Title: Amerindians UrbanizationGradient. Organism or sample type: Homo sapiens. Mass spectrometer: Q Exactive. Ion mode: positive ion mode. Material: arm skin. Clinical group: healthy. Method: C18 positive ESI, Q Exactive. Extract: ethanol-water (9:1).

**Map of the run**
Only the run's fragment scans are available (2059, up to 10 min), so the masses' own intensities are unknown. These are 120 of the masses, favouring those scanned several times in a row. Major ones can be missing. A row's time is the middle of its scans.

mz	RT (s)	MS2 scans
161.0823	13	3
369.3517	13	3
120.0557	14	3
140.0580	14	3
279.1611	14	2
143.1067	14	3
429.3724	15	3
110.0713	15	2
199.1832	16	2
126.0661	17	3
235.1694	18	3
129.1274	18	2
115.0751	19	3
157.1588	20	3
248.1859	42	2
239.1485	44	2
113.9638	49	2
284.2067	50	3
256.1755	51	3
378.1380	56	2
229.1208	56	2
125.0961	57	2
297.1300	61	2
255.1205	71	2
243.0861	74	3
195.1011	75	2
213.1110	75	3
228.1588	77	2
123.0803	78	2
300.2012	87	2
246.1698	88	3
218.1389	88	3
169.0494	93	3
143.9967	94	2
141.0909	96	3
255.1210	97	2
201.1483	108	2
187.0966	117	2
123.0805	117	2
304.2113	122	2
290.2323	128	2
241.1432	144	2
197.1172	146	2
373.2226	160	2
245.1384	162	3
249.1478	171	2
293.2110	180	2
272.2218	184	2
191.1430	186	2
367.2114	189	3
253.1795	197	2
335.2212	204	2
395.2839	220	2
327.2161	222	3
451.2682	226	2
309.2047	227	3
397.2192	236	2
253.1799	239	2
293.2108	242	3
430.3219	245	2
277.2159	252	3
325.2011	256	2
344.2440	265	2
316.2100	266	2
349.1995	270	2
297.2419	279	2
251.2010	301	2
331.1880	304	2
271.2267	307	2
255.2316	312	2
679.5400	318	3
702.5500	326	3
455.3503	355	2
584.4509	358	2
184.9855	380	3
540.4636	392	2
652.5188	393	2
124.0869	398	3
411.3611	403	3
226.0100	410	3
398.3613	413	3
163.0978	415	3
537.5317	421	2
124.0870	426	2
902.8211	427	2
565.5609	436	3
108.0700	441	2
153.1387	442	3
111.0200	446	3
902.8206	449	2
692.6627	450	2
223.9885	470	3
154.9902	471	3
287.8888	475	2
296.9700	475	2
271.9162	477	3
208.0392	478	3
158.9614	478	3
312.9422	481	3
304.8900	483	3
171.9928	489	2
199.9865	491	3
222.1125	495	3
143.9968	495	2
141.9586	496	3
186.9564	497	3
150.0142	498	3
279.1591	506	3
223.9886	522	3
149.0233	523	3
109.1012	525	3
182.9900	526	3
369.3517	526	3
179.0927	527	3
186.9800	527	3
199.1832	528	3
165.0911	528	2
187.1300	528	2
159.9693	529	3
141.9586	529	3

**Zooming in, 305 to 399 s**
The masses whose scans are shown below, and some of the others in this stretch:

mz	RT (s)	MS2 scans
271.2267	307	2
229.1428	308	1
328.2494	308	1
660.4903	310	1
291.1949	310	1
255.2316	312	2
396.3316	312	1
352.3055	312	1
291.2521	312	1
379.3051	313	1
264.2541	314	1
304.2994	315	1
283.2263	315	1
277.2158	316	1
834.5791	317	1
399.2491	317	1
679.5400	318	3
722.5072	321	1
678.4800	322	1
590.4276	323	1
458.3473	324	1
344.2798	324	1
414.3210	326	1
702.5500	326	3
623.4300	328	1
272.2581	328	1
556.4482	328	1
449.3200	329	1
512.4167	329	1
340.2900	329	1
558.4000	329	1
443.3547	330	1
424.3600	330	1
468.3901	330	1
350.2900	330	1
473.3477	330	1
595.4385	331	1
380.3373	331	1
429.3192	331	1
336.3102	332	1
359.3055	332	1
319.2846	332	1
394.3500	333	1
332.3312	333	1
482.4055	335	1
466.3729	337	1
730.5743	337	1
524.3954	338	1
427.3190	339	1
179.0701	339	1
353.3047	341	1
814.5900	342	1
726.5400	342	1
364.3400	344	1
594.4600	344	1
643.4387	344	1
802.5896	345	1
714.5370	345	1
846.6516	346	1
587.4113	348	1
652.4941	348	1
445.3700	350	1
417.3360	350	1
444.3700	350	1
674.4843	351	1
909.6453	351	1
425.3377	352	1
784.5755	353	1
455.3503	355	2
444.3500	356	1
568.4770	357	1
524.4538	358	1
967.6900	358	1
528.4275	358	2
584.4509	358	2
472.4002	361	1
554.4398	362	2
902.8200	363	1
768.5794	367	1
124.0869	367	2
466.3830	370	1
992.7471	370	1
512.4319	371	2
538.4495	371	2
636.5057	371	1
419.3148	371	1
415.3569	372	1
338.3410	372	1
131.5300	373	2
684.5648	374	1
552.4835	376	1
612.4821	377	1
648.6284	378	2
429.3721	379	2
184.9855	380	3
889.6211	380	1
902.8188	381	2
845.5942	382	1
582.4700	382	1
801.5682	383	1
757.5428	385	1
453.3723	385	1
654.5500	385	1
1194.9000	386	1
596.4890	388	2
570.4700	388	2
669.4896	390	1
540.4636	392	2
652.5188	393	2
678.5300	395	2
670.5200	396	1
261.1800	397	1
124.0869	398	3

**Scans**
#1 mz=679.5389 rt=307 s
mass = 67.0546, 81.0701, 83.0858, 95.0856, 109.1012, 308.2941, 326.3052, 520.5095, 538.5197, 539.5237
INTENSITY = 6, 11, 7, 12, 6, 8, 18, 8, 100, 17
[M+H]+ of PE-Cer 34:0;O3, C36H75N2O7P.
Assigned peaks: m/z 538.5197 C34H68NO3+ | m/z 520.5095 C34H66NO2+ | m/z 326.3052 C20H40NO2+ | m/z 308.2941 C20H38NO+ | m/z 109.1012 C8H13+ | m/z 95.0856 C7H11+ | m/z 83.0858 C6H11+ | m/z 81.0701 C6H9+ | m/z 67.0546 C5H7+

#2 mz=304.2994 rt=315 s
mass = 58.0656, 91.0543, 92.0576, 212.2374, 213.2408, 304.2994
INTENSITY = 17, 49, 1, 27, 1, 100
Ion formula C21H38N+; adduct and structure open. Likely class: Benzene and substituted derivatives.
Assigned peaks: m/z 304.2994 C21H38N+ (precursor) | m/z 212.2374 C14H30N+ (C7H8 lost) | m/z 91.0543 C7H7+ | m/z 58.0656 C3H8N+

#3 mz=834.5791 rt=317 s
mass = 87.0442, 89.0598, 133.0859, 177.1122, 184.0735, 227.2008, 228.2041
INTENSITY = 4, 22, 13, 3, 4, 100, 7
Likely CCCCCCCCCCCC(=O)OCCOCCOCCOCCOCCOCCOCCOCCOCCOCCOCCOCCOCCOCCO or a close isomer (C40H80O16, [M+NH4]+). Likely class: Fatty Acyls.
Assigned peaks: m/z 227.2008 C14H27O2+ | m/z 89.0598 C4H9O2+

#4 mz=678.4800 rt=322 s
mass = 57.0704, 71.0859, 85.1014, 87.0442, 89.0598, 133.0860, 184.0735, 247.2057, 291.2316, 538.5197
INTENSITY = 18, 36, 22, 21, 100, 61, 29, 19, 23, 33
Ion formula C35H68NO11+; adduct and structure open. Likely class: Phenol ethers.
Assigned peaks: m/z 291.2316 C19H31O2+ | m/z 247.2057 C17H27O+ | m/z 89.0598 C4H9O2+ | m/z 87.0442 C4H7O2+ | m/z 85.1014 C6H13+ | m/z 71.0859 C5H11+ | m/z 57.0704 C4H9+

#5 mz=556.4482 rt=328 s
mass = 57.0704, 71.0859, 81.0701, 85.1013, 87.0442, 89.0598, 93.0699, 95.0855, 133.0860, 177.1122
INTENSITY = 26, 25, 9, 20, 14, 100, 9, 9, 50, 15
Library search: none. No formula scored well. By mass alone: 95.0855 C7H11+, 93.0699 C7H9+, 89.0598 C4H9O2+, 87.0442 C4H7O2+, 85.1013 C6H13+, 81.0701 C6H9+, 71.0859 C5H11+, 57.0704 C4H9+. Possible markers: 89.0598 (polyethylene glycol unit).

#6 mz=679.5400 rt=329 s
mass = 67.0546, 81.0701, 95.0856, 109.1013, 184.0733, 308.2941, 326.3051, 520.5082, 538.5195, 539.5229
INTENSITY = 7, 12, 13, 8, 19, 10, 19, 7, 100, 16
Ion formula C36H76N2O7P+; adduct and structure open. Likely class: Organic phosphoric acids and derivatives.
Assigned peaks: m/z 538.5195 C34H68NO3+ | m/z 520.5082 C34H66NO2+ | m/z 326.3051 C20H40NO2+ | m/z 308.2941 C20H38NO+ | m/z 184.0733 C5H15NO4P+ | m/z 109.1013 C8H13+ | m/z 95.0856 C7H11+ | m/z 81.0701 C6H9+ | m/z 67.0546 C5H7+

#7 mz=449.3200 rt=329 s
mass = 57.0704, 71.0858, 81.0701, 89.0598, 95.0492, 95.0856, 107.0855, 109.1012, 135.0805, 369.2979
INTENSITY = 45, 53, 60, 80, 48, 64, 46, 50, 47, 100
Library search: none. No formula scored well. By mass alone: 109.1012 C8H13+, 107.0855 C8H11+, 95.0856 C7H11+, 89.0598 C4H9O2+, 81.0701 C6H9+, 71.0858 C5H11+, 57.0704 C4H9+. Possible markers: 89.0598 (polyethylene glycol unit).

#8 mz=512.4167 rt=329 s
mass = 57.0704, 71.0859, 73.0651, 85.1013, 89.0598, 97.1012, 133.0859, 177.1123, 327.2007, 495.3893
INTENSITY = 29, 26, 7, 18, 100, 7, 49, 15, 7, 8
[M+NH4]+ of C26H54O8; a weak lead is Dodecylheptaglycol, CCCCCCCCCCCCOCCOCCOCCOCCOCCOCCOCCO or something close to it. Likely class: Organooxygen compounds.
Assigned peaks: m/z 495.3893 C26H55O8+ (NH3 lost) | m/z 327.2007 C14H31O8+ | m/z 177.1123 C8H17O4+ | m/z 97.1012 C7H13+ | m/z 89.0598 C4H9O2+ | m/z 85.1013 C6H13+ | m/z 73.0651 C4H9O+ | m/z 71.0859 C5H11+ | m/z 57.0704 C4H9+

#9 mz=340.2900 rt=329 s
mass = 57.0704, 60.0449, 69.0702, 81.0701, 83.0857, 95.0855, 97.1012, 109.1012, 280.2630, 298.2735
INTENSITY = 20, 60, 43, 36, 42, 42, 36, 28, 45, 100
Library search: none. No formula scored well. By mass alone: 109.1012 C8H13+, 97.1012 C7H13+, 95.0855 C7H11+, 83.0857 C6H11+, 81.0701 C6H9+, 69.0702 C5H9+, 60.0449 C2H6NO+, 57.0704 C4H9+.

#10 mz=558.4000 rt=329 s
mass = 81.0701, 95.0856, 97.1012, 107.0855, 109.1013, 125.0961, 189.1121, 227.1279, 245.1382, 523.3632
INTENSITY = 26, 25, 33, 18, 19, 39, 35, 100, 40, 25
Best ion formula, uncertain: C30H56NO8+.
Assigned peaks: m/z 523.3632 C30H51O7+ (H2O + NH3 lost) | m/z 245.1382 C12H21O5+ | m/z 227.1279 C12H19O4+ | m/z 189.1121 C9H17O4+ | m/z 109.1013 C8H13+ | m/z 107.0855 C8H11+ | m/z 97.1012 C7H13+ | m/z 95.0856 C7H11+ | m/z 81.0701 C6H9+

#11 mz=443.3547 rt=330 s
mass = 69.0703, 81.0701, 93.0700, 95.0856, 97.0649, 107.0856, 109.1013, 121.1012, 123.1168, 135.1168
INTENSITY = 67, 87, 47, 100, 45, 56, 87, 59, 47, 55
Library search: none. Ranked ion formulas (unconfirmed): C29H47O3+ 0.41. By mass alone: 135.1168 C10H15+, 123.1168 C9H15+, 109.1013 C8H13+, 107.0856 C8H11+, 95.0856 C7H11+, 93.0700 C7H9+, 81.0701 C6H9+, 69.0703 C5H9+.

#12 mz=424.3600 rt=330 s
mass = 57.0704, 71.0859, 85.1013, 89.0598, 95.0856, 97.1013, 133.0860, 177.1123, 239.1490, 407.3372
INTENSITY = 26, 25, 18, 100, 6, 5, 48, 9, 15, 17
[M+NH4]+ of C22H46O6; a weak lead is Laureth-5, CCCCCCCCCCCCOCCOCCOCCOCCOCCO or something close to it. Likely class: Organooxygen compounds.
Assigned peaks: m/z 407.3372 C22H47O6+ (NH3 lost) | m/z 239.1490 C10H23O6+ | m/z 97.1013 C7H13+ | m/z 95.0856 C7H11+ | m/z 85.1013 C6H13+ | m/z 71.0859 C5H11+ | m/z 57.0704 C4H9+

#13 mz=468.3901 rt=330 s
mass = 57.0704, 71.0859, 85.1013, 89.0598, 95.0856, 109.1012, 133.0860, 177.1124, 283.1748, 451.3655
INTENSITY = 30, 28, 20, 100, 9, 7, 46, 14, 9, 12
[M+NH4]+ of C24H50O7; a weak lead is Hexaethylene glycol monododecyl ether, CCCCCCCCCCCCOCCOCCOCCOCCOCCOCCO or something close to it. Likely class: Organooxygen compounds.
Assigned peaks: m/z 451.3655 C24H51O7+ (NH3 lost) | m/z 283.1748 C12H27O7+ | m/z 109.1012 C8H13+ | m/z 95.0856 C7H11+ | m/z 85.1013 C6H13+ | m/z 71.0859 C5H11+ | m/z 57.0704 C4H9+

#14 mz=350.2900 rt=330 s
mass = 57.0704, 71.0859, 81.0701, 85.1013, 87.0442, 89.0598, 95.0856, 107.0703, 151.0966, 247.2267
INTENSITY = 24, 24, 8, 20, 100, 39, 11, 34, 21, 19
C18H40NO5+; most likely C18H36O5 as [M+NH4]+. No structure assigned.
Assigned peaks: m/z 247.2267 C14H31O3+ | m/z 151.0966 C6H15O4+ | m/z 107.0703 C4H11O3+ | m/z 95.0856 C7H11+ | m/z 87.0442 C4H7O2+ | m/z 85.1013 C6H13+ | m/z 81.0701 C6H9+ | m/z 71.0859 C5H11+ | m/z 57.0704 C4H9+
Ranked candidates for C18H36O5 [M+NH4]+: 4-[2-(2-decoxyethoxy)ethoxy]butanoic acid, CCCCCCCCCCOCCOCCOCCCC(=O)O 0.20 | not listed 0.80

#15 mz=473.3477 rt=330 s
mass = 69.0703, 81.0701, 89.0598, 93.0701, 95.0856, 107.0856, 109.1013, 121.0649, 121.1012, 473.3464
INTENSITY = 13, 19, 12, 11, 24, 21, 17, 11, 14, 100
Appears at about the same time as scan 13, and together they fit one molecule, C24H50O7, as [M+NH4]+ there and [M+Na]+ here. The ion is then C24H50NaO7+.
Assigned peaks: m/z 473.3464 C24H50NaO7+ (precursor) | m/z 121.0649 C8H9O+ | m/z 109.1013 C8H13+ | m/z 107.0856 C8H11+ | m/z 95.0856 C7H11+ | m/z 93.0701 C7H9+ | m/z 81.0701 C6H9+ | m/z 69.0703 C5H9+

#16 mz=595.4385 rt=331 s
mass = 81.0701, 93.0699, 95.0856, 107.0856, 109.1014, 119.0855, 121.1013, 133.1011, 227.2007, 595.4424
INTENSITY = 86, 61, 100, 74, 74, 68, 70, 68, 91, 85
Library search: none. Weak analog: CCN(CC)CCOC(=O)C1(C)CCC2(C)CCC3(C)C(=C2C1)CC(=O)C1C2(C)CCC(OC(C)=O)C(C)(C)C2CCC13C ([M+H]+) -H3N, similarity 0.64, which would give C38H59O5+. Ranked ion formulas (unconfirmed): C31H63O10+ 0.50; C38H59O5+ 0.45. By mass alone: 119.0855 C9H11+, 109.1014 C8H13+, 107.0856 C8H11+, 95.0856 C7H11+, 93.0699 C7H9+, 81.0701 C6H9+.

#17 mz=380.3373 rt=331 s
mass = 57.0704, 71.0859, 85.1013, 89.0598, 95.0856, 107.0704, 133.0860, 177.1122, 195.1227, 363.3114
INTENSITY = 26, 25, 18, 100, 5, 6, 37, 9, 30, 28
Likely 3,6,9,12-Tetraoxatetracosan-1-ol, CCCCCCCCCCCCOCCOCCOCCOCCO or a close isomer (C20H42O5, [M+NH4]+). Likely class: Organooxygen compounds.
Assigned peaks: m/z 363.3114 C20H43O5+ (NH3 lost) | m/z 195.1227 C8H19O5+ | m/z 107.0704 C4H11O3+ | m/z 95.0856 C7H11+ | m/z 85.1013 C6H13+ | m/z 71.0859 C5H11+ | m/z 57.0704 C4H9+

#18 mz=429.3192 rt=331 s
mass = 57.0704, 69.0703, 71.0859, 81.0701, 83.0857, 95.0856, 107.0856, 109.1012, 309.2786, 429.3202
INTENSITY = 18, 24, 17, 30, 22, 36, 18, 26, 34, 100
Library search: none. Ranked ion formulas (unconfirmed): C24H45O6+ 0.47. By mass alone: 109.1012 C8H13+, 107.0856 C8H11+, 95.0856 C7H11+, 83.0857 C6H11+, 81.0701 C6H9+, 71.0859 C5H11+, 69.0703 C5H9+, 57.0704 C4H9+.

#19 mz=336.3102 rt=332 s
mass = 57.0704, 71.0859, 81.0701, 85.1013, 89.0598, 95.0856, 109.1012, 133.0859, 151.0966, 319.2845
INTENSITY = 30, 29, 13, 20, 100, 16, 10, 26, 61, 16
Likely Triethylene Glycol Monododecyl Ether, CCCCCCCCCCCCOCCOCCOCCO or a close isomer (C18H38O4, [M+NH4]+). Likely class: Organooxygen compounds.
Assigned peaks: m/z 319.2845 C18H39O4+ (NH3 lost) | m/z 151.0966 C6H15O4+ | m/z 109.1012 C8H13+ | m/z 95.0856 C7H11+ | m/z 85.1013 C6H13+ | m/z 81.0701 C6H9+ | m/z 71.0859 C5H11+ | m/z 57.0704 C4H9+

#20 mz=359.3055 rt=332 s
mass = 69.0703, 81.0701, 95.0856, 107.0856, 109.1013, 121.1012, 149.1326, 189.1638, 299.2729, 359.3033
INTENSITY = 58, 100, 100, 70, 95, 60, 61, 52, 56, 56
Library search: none. Ranked ion formulas (unconfirmed): C23H39N2O+ 0.63. The first would be C23H38N2O as [M+H]+. Under C23H39N2O+: fragment formulas: 299.2729 C22H35+, 189.1638 C14H21+, 149.1326 C11H17+, 109.1013 C8H13+, 107.0856 C8H11+, 95.0856 C7H11+, 81.0701 C6H9+, 69.0703 C5H9+.

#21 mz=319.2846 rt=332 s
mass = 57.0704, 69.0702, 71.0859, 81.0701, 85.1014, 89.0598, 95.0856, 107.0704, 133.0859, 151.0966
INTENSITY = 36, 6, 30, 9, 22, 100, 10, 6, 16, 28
Appears at about the same time as scan 19, and the two masses fit one molecule, C18H38O4, as [M+NH4]+ there and [M+H]+ here. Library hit: Triethylene Glycol Monododecyl Ether; C18H38O4; [M+H]+; CCCCCCCCCCCCOCCOCCOCCO. Chain isomers are possible.
Assigned peaks: m/z 151.0966 C6H15O4+ | m/z 107.0704 C4H11O3+ | m/z 85.1014 C6H13+ | m/z 71.0859 C5H11+ | m/z 57.0704 C4H9+

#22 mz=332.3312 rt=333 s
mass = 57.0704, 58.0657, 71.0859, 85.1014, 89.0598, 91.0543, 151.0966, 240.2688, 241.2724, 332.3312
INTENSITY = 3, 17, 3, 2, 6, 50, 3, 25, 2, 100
Benzyl-dimethyl-tetradecylammonium, CCCCCCCCCCCCCC[N+](C)(C)Cc1ccccc1 or a close isomer (C23H42N, [M]+). Likely class: Benzene and substituted derivatives.
Assigned peaks: m/z 332.3312 C23H42N+ (precursor) | m/z 240.2688 C16H34N+ (C7H8 lost) | m/z 91.0543 C7H7+ | m/z 71.0859 C5H11+ | m/z 58.0657 C3H8N+ | m/z 57.0704 C4H9+

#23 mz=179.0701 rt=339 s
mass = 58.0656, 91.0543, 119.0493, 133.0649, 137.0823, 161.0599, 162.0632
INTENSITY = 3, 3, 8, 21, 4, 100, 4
[M+H]+ of C10H10O3; best candidate, uncertain: 4-Methoxycinnamic acid, COc1ccc(C=CC(=O)O)cc1. Likely class: Cinnamic acids and derivatives.
Assigned peaks: m/z 161.0599 C10H9O2+ (H2O lost) | m/z 133.0649 C9H9O+ (CH2O2 lost) | m/z 119.0493 C8H7O+ (C2H4O2 lost)
Ranked candidates for C10H10O3 [M+H]+: 4-Methoxycinnamic acid, COc1ccc(C=CC(=O)O)cc1 0.67 | not listed 0.33

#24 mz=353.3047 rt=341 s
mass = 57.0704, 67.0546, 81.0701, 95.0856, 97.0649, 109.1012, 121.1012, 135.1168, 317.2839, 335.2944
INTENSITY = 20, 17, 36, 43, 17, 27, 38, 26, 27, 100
Ion formula C22H41O3+; adduct and structure open.
Assigned peaks: m/z 335.2944 C22H39O2+ (H2O lost) | m/z 317.2839 C22H37O+ (2 H2O lost) | m/z 135.1168 C10H15+ | m/z 109.1012 C8H13+ | m/z 97.0649 C6H9O+ | m/z 95.0856 C7H11+ | m/z 81.0701 C6H9+ | m/z 67.0546 C5H7+ | m/z 57.0704 C4H9+

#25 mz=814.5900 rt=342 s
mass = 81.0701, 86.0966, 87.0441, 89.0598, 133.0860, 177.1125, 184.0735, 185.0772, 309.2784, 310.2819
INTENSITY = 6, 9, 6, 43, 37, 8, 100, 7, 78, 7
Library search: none. No formula scored well. By mass alone: 89.0598 C4H9O2+, 87.0441 C4H7O2+, 86.0966 C5H12N+, 81.0701 C6H9+. Possible markers: 89.0598 (polyethylene glycol unit).

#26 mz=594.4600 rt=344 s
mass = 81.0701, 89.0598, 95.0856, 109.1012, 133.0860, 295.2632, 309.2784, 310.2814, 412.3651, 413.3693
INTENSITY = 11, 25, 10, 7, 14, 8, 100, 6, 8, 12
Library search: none. No formula scored well. By mass alone: 109.1012 C8H13+, 95.0856 C7H11+, 89.0598 C4H9O2+, 81.0701 C6H9+. Possible markers: 89.0598 (polyethylene glycol unit).

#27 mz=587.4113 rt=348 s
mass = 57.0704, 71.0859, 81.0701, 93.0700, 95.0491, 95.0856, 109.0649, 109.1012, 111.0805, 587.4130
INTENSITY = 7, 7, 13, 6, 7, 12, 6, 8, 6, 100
[M+Na]+ of C30H60O9; a weak lead is CCCCCCCCCCCCCCCC(=O)OCCOCCOCCOCCOCCOCCOCCO or something close to it. Another ion of the same compound would help confirm this.
Assigned peaks: m/z 587.4130 C30H60NaO9+ (precursor) | m/z 111.0805 C7H11O+ | m/z 109.1012 C8H13+ | m/z 109.0649 C7H9O+ | m/z 95.0856 C7H11+ | m/z 95.0491 C6H7O+ | m/z 93.0700 C7H9+ | m/z 81.0701 C6H9+ | m/z 71.0859 C5H11+ | m/z 57.0704 C4H9+

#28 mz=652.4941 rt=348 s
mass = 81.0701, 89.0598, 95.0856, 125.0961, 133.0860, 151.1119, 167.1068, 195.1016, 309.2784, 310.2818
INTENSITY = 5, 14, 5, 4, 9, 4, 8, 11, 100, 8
[M+NH4]+ of C34H66O10; a weak lead is CCCCCCCCC=CCCCCCCCC(=O)OCCOCCOCCOCCOCCOCCOCCOCCO or something close to it.
Assigned peaks: m/z 309.2784 C20H37O2+ | m/z 195.1016 C11H15O3+ | m/z 167.1068 C10H15O2+ | m/z 95.0856 C7H11+ | m/z 81.0701 C6H9+

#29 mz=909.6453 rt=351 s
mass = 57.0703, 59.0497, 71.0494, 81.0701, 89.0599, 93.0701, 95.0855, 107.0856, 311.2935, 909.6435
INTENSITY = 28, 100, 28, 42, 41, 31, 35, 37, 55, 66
Best ion formula, uncertain: C46H94NaO15+. Another ion of the same compound would help confirm this.
Assigned peaks: m/z 909.6435 C46H94NaO15+ (precursor) | m/z 311.2935 C20H39O2+ | m/z 107.0856 C8H11+ | m/z 95.0855 C7H11+ | m/z 93.0701 C7H9+ | m/z 89.0599 C4H9O2+ | m/z 81.0701 C6H9+ | m/z 71.0494 C4H7O+ | m/z 59.0497 C3H7O+ | m/z 57.0703 C4H9+

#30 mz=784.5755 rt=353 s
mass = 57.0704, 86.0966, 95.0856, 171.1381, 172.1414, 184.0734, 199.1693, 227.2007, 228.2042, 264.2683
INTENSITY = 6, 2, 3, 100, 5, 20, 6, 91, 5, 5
Likely CCCCCCCCCCCC(=O)OCCOCCOCCOCCOCCOCCOCCOCCOCCOCCOC(=O)CCCCCCC or a close isomer (C40H78O13, [M+NH4]+). Likely class: Glycerolipids.
Assigned peaks: m/z 264.2683 C18H34N+ | m/z 227.2007 C14H27O2+ | m/z 199.1693 C12H23O2+ | m/z 171.1381 C10H19O2+ | m/z 57.0704 C4H9+

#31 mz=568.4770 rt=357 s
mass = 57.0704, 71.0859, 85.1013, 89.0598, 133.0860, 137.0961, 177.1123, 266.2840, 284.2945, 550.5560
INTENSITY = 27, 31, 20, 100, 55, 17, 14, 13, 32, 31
Ion formula C30H66NO8+; adduct and structure open.
Assigned peaks: m/z 284.2945 C18H38NO+ | m/z 266.2840 C18H36N+ | m/z 137.0961 C9H13O+ | m/z 85.1013 C6H13+ | m/z 71.0859 C5H11+ | m/z 57.0704 C4H9+

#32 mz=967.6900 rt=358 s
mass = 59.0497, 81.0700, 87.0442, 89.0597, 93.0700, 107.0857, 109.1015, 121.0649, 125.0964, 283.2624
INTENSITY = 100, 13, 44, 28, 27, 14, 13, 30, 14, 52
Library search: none. No formula scored well. By mass alone: 109.1015 C8H13+, 107.0857 C8H11+, 93.0700 C7H9+, 89.0597 C4H9O2+, 87.0442 C4H7O2+, 81.0700 C6H9+, 59.0497 C3H7O+. Possible markers: 89.0597 (polyethylene glycol unit).

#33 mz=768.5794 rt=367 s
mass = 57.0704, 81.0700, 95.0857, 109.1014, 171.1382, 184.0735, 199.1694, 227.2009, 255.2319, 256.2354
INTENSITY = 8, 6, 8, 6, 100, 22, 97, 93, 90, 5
C40H82NO12+; most likely C40H78O12 as [M+NH4]+. No structure assigned. Likely class: Glycerolipids.
Assigned peaks: m/z 255.2319 C16H31O2+ | m/z 227.2009 C14H27O2+ | m/z 199.1694 C12H23O2+ | m/z 171.1382 C10H19O2+ | m/z 109.1014 C8H13+ | m/z 95.0857 C7H11+ | m/z 81.0700 C6H9+ | m/z 57.0704 C4H9+
Ranked candidates for C40H78O12 [M+NH4]+: CCCCCCCCCCCC(=O)OCCOCCOCCOCCOCCOCCOCCOCCOCCOC(=O)CCCCCCCCC 0.44 | CCCCCCCCCCCCCC(=O)OCCOCCOCCOCCOCCOCCOCCOCCOCCOC(=O)CCCCCCC (in silico) 0.08 | not listed 0.48

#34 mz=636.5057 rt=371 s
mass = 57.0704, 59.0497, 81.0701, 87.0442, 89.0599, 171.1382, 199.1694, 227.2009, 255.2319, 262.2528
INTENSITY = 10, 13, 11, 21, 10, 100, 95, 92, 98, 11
C34H70NO9+; most likely C34H66O9 as [M+NH4]+. No structure assigned.
Assigned peaks: m/z 262.2528 C18H32N+ | m/z 255.2319 C16H31O2+ | m/z 227.2009 C14H27O2+ | m/z 199.1694 C12H23O2+ | m/z 171.1382 C10H19O2+ | m/z 87.0442 C4H7O2+ | m/z 81.0701 C6H9+ | m/z 59.0497 C3H7O+ | m/z 57.0704 C4H9+
Ranked candidates for C34H66O9 [M+NH4]+: CCCCCCCCCCCCCC(=O)OCCOCCOCCOCCOCCOCCOC(=O)CCCCCCC (in silico) 0.20 | CCCCCCCCCCCC(=O)OCCOCCOCCOCCOCCOCCOC(=O)CCCCCCCCC 0.03 | not listed 0.77

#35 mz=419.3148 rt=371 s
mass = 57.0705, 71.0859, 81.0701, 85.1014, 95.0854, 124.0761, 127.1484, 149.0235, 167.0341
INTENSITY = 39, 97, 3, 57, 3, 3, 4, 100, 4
C26H43O4+; most likely C26H42O4 as [M+H]+. No structure assigned. Likely class: Benzene and substituted derivatives.
Assigned peaks: m/z 167.0341 C8H7O4+ | m/z 149.0235 C8H5O3+ | m/z 85.1014 C6H13+ | m/z 71.0859 C5H11+ | m/z 57.0705 C4H9+

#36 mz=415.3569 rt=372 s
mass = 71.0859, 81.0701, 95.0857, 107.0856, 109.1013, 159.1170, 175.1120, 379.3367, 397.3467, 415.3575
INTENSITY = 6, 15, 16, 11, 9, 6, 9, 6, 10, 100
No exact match. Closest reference: Ergosterol peroxide, CC(C)C(C)C=CC(C)C1CCC2C1(C)CCC1C23C=CC2(CC(O)CCC12C)OO3 ([M+H]+ 429.3363), shifted by -13.9793 (+H2 -O). That gives C28H46O2 ([M+H]+). Most simply a carbonyl reduced to CH2, position undetermined. Treat the relationship as a lead only.
Assigned peaks: m/z 415.3575 C28H47O2+ (precursor) | m/z 397.3467 C28H45O+ (H2O lost) | m/z 379.3367 C28H43+ (2 H2O lost) | m/z 175.1120 C12H15O+ | m/z 159.1170 C12H15+ | m/z 109.1013 C8H13+ | m/z 107.0856 C8H11+ | m/z 95.0857 C7H11+ | m/z 81.0701 C6H9+

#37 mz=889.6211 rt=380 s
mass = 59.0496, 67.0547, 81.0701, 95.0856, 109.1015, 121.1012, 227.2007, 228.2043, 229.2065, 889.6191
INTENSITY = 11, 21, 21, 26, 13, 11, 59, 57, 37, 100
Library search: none. No formula scored well. By mass alone: 109.1015 C8H13+, 95.0856 C7H11+, 81.0701 C6H9+, 67.0547 C5H7+, 59.0496 C3H7O+.

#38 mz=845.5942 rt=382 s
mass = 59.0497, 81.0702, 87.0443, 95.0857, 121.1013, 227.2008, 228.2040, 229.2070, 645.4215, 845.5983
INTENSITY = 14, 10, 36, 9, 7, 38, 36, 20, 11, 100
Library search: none. No formula scored well. By mass alone: 95.0857 C7H11+, 87.0443 C4H7O2+, 81.0702 C6H9+, 59.0497 C3H7O+.

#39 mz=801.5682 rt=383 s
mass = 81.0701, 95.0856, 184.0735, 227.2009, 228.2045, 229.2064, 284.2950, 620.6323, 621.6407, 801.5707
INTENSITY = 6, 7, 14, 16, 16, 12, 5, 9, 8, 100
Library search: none. No formula scored well. By mass alone: 95.0856 C7H11+, 81.0701 C6H9+.

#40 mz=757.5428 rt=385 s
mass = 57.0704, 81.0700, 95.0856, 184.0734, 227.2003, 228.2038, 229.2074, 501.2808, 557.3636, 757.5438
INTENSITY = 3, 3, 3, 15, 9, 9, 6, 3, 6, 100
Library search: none. No formula scored well. By mass alone: 95.0856 C7H11+, 81.0700 C6H9+, 57.0704 C4H9+.

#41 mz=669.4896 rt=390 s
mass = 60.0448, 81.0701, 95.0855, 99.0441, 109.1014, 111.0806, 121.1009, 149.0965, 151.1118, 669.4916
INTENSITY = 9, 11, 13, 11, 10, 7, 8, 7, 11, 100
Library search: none. No formula scored well. By mass alone: 149.0965 C10H13O+, 109.1014 C8H13+, 95.0855 C7H11+, 81.0701 C6H9+, 60.0448 C2H6NO+.

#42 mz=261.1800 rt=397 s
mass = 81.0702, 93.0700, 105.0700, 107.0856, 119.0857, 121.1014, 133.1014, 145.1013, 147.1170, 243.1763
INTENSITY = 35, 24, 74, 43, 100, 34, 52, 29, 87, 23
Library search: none. Ranked ion formulas (unconfirmed): C12H25N2O4+ 0.18. By mass alone: 81.0702 C6H9+.

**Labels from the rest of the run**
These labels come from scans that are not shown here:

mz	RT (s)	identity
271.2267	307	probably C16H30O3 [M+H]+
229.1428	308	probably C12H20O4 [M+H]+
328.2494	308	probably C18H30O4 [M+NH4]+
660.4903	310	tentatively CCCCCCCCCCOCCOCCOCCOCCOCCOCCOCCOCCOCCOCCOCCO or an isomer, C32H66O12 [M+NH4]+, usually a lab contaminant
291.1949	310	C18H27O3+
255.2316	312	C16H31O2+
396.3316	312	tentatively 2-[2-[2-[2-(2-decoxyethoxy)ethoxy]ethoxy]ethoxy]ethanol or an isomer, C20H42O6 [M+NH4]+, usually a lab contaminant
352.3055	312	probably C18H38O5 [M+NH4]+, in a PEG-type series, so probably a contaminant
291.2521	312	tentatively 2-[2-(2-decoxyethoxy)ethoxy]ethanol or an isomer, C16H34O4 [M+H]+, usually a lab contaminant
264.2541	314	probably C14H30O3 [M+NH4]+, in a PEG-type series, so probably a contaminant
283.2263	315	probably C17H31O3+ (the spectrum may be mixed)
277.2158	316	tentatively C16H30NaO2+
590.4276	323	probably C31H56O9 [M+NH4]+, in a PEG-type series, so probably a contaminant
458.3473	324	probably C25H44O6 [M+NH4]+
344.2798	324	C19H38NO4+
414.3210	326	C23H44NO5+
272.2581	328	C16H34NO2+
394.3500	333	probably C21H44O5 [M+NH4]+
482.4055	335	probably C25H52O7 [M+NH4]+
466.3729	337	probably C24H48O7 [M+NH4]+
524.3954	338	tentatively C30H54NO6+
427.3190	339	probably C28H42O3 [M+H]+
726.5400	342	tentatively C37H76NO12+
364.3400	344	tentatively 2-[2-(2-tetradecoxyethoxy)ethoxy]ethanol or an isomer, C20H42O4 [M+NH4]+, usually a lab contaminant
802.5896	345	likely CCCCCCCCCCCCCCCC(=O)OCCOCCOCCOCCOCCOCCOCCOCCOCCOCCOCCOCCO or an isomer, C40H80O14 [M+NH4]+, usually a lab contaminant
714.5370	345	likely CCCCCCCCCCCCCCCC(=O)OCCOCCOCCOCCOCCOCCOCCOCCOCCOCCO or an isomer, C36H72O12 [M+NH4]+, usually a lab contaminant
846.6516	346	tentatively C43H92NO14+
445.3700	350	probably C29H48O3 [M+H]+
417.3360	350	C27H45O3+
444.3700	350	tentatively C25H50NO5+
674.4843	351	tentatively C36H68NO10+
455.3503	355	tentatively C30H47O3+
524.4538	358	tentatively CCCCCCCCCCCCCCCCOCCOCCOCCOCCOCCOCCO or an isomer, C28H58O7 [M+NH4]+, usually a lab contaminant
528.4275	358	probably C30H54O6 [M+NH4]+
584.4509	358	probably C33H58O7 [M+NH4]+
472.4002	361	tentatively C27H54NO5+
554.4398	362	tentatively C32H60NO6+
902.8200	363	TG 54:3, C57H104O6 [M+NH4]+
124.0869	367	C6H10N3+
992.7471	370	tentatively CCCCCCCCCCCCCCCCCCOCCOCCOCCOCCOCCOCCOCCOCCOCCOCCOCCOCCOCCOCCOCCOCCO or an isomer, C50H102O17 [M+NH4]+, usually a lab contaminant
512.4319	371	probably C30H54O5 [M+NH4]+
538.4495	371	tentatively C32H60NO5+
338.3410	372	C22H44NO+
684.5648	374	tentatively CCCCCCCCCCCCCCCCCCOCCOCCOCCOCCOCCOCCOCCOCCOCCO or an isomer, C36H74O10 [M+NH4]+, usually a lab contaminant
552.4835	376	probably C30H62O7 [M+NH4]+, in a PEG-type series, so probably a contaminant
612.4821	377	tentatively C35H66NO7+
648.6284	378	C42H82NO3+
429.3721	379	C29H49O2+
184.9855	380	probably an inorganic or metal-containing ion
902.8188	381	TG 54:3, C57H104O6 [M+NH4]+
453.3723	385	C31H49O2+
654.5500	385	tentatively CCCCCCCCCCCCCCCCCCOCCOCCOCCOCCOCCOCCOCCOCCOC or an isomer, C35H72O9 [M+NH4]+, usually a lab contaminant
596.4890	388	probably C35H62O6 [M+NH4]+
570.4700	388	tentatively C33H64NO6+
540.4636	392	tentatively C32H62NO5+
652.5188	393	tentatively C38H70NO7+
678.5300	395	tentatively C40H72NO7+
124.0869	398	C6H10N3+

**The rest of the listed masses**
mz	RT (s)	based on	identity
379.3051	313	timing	probably [M+H]+ of the molecule that gives 396.3316 (C20H42O6), usually a lab contaminant
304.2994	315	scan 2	C21H38N+
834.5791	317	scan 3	likely CCCCCCCCCCCC(=O)OCCOCCOCCOCCOCCOCCOCCOCCOCCOCCOCCOCCOCCOCCO or an isomer, C40H80O16 [M+NH4]+, usually a lab contaminant
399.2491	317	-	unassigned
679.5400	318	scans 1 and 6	PE-Cer 34:0;O3, C36H75N2O7P [M+H]+
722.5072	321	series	probably a PEG-type polymer or detergent, one of a series 44.026 Da apart in neutral mass
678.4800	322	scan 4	C35H68NO11+, in a PEG-type series, so probably a contaminant
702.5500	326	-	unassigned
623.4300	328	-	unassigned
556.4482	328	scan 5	unassigned
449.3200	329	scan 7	unassigned
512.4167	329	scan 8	tentatively Dodecylheptaglycol or an isomer, C26H54O8 [M+NH4]+, usually a lab contaminant
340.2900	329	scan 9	unassigned
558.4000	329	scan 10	tentatively C30H56NO8+
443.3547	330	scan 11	unassigned
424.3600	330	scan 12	tentatively Laureth-5 or an isomer, C22H46O6 [M+NH4]+, usually a lab contaminant
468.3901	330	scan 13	tentatively Hexaethylene glycol monododecyl ether or an isomer, C24H50O7 [M+NH4]+, usually a lab contaminant
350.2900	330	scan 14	probably C18H36O5 [M+NH4]+
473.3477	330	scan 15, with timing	probably [M+Na]+ of the molecule that gives 468.3901 (tentatively Hexaethylene glycol monododecyl ether or an isomer), usually a lab contaminant
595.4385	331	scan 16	unassigned
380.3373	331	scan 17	likely 3,6,9,12-Tetraoxatetracosan-1-ol or an isomer, C20H42O5 [M+NH4]+, usually a lab contaminant
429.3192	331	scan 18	unassigned
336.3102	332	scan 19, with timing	probably [M+NH4]+ of the molecule that gives 319.2846 (putatively Triethylene Glycol Monododecyl Ether or an isomer), usually a lab contaminant
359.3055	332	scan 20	unassigned
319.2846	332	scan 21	putatively Triethylene Glycol Monododecyl Ether or an isomer, C18H38O4 [M+H]+, usually a lab contaminant
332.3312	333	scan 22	Benzyl-dimethyl-tetradecylammonium or an isomer, C23H42N [M]+, usually a lab contaminant
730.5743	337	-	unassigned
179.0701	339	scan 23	tentatively 4-Methoxycinnamic acid, C10H10O3 [M+H]+
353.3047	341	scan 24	C22H41O3+
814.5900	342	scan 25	unassigned
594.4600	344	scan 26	unassigned
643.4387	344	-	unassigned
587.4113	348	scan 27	tentatively CCCCCCCCCCCCCCCC(=O)OCCOCCOCCOCCOCCOCCOCCO or an isomer, C30H60O9 [M+Na]+, usually a lab contaminant
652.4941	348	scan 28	tentatively CCCCCCCCC=CCCCCCCCC(=O)OCCOCCOCCOCCOCCOCCOCCOCCO or an isomer, C34H66O10 [M+NH4]+, usually a lab contaminant
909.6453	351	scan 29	tentatively C46H94NaO15+
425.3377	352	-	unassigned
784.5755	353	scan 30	likely CCCCCCCCCCCC(=O)OCCOCCOCCOCCOCCOCCOCCOCCOCCOCCOC(=O)CCCCCCC or an isomer, C40H78O13 [M+NH4]+, usually a lab contaminant
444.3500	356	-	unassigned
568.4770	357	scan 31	C30H66NO8+
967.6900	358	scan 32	unassigned
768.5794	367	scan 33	probably C40H78O12 [M+NH4]+
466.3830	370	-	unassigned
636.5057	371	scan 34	probably C34H66O9 [M+NH4]+
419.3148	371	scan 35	probably C26H42O4 [M+H]+
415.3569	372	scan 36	probably C28H46O2 [M+H]+
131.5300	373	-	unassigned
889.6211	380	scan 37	unassigned
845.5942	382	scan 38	unassigned
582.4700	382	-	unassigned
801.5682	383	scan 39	unassigned
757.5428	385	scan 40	unassigned
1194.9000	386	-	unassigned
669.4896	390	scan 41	unassigned
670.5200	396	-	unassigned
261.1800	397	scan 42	unassigned

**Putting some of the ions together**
- At 312 s, 2 masses probably come from one molecule, tentatively 2-[2-[2-[2-(2-decoxyethoxy)ethoxy]ethoxy]ethoxy]ethanol or an isomer (C20H42O6), usually a lab contaminant: 396.3316 [M+NH4]+ and 379.3051 [M+H]+.
- At 330 s, 2 masses probably come from one molecule, tentatively Hexaethylene glycol monododecyl ether or an isomer (C24H50O7), usually a lab contaminant: 468.3901 [M+NH4]+ and 473.3477 [M+Na]+.
- At 332 s, 2 masses probably come from one molecule, putatively Triethylene Glycol Monododecyl Ether or an isomer (C18H38O4), usually a lab contaminant: 319.2846 [M+H]+ and 336.3102 [M+NH4]+.